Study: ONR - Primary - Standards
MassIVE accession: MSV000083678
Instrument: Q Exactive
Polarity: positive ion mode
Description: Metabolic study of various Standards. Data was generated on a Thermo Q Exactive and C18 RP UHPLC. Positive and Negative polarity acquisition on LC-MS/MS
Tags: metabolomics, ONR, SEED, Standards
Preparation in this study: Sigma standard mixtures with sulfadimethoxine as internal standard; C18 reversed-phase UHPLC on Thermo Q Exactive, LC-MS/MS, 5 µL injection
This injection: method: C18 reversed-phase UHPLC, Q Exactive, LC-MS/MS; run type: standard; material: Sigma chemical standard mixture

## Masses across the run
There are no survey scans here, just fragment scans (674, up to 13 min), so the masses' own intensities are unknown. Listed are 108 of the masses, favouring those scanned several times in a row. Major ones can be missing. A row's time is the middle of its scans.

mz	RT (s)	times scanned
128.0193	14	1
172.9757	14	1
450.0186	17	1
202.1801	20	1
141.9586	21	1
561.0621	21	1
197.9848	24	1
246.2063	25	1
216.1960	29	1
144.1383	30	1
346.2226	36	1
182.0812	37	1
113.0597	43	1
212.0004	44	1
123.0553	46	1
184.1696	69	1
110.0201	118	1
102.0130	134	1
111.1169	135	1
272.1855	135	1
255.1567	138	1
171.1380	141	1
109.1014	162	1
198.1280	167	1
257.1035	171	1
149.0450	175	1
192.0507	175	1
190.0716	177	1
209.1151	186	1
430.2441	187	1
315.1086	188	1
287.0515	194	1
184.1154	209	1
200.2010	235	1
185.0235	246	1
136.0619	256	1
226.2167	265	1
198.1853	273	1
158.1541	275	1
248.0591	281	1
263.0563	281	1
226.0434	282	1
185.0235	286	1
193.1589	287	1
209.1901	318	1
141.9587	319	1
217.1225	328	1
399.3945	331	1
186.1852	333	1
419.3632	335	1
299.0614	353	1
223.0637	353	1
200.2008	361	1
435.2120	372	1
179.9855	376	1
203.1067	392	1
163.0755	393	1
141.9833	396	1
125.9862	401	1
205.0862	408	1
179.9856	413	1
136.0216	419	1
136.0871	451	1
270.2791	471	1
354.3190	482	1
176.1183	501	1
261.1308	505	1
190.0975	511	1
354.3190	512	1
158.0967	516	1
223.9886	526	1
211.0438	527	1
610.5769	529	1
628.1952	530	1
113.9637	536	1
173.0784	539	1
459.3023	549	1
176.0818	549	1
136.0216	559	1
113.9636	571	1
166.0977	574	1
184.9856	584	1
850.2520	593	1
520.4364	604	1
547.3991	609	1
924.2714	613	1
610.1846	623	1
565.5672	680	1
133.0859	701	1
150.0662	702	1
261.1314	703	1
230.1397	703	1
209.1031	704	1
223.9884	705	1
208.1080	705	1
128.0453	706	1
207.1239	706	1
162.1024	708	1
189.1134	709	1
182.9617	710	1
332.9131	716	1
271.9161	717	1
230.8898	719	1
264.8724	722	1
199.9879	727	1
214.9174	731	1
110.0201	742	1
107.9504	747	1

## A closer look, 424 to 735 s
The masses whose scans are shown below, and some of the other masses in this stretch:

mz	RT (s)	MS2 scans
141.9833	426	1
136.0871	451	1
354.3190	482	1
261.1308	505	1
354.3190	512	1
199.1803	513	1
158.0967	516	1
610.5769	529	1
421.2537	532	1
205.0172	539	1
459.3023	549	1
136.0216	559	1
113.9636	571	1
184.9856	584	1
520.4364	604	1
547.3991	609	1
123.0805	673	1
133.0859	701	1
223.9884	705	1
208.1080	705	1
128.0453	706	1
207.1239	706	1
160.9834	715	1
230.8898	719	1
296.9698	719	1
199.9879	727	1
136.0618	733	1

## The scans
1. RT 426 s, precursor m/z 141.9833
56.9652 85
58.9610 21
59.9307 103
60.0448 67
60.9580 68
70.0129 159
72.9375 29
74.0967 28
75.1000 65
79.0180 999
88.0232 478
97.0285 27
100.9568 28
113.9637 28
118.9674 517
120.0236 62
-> No confident formula. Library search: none.

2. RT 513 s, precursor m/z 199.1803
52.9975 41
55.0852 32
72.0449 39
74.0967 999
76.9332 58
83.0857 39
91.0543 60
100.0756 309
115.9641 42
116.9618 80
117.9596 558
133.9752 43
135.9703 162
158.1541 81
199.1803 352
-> C11H23N2O+; most likely C11H22N2O as [M+H]+. No structure assigned. Estimated probability 0.77. Likely class: Organic carbonic acids and derivatives.
Peak formulas, by exact mass:
m/z 74.0967 C4H12N+
m/z 91.0543 C7H7+
m/z 100.0756 C5H10NO+ (loss of C6H13N)
m/z 158.1541 C9H20NO+ (loss of C2H3N)
m/z 199.1803 C11H23N2O+ (precursor)
Candidates for C11H22N2O [M+H]+, with the chance of each:
3-cyclohexyl-1,1-diethylurea, CCN(CC)C(=O)NC1CCCCC1: 49%
not listed: 51%

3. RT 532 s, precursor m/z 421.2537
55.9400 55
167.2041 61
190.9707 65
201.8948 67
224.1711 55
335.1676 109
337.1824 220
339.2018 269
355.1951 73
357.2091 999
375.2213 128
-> Candidate ion formulas, none certain: C23H35ClFN4+ 0.99. If right, neutral C23H34ClFN4, [M+H]+. Assuming C23H35ClFN4+: peaks explained: 357.2091 C22H30ClN2+, 335.1676 C19H25ClFN2+. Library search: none.

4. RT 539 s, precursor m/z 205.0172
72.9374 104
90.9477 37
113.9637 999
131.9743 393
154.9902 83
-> Likely inorganic or metal-containing ion. Estimated probability 0.80.

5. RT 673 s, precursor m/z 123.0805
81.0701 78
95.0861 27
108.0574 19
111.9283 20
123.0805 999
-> C8H11O+; most likely C8H10O as [M+H]+. No structure assigned. Estimated probability 0.89.
Peak formulas, by exact mass:
m/z 81.0701 C6H9+ (loss of C2H2O)
m/z 95.0861 C7H11+ (loss of CO)
m/z 108.0574 C7H8O+•
m/z 123.0805 C8H11O+ (precursor)

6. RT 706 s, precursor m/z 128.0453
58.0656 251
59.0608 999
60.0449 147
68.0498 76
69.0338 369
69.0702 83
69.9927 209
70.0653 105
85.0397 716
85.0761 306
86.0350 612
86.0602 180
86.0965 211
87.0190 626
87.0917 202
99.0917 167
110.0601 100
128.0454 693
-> Ion formula probably C4H6N3O2+.

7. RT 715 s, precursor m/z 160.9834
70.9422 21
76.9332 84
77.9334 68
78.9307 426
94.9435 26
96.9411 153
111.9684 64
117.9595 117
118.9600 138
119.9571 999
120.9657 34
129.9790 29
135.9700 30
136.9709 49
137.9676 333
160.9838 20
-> Likely inorganic or metal-containing ion. Estimated probability 0.80.

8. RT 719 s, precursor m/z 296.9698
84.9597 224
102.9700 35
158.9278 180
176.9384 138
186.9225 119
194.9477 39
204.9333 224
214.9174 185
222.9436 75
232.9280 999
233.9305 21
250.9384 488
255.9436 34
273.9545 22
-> Likely inorganic or metal-containing ion. Estimated probability 0.80.

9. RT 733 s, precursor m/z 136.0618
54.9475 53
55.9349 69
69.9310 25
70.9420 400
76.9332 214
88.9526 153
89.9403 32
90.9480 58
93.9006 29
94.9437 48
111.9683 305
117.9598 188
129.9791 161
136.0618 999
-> Likely inorganic or metal-containing ion. Estimated probability 0.80.

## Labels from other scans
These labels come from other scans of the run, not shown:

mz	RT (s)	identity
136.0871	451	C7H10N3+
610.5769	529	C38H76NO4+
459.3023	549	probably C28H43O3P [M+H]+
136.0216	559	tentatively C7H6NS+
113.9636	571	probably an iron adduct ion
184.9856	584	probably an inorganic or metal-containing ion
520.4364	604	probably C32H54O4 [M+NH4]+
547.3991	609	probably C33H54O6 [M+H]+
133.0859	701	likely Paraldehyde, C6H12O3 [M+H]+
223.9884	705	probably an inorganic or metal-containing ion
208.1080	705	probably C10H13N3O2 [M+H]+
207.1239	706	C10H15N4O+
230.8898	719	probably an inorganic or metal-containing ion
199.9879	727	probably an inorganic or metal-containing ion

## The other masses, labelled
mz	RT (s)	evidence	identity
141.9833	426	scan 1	unknown
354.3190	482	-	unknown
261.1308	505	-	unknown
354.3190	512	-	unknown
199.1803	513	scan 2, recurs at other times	probably C11H22N2O [M+H]+ (perhaps background, or a peak's tail)
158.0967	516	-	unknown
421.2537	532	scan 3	unknown
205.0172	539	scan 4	probably an inorganic or metal-containing ion
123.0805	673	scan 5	probably C8H10O [M+H]+
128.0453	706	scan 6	tentatively C4H6N3O2+
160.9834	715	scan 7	probably an inorganic or metal-containing ion
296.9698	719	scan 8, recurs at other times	probably an inorganic or metal-containing ion (perhaps background, or a peak's tail)
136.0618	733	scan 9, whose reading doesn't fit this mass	unknown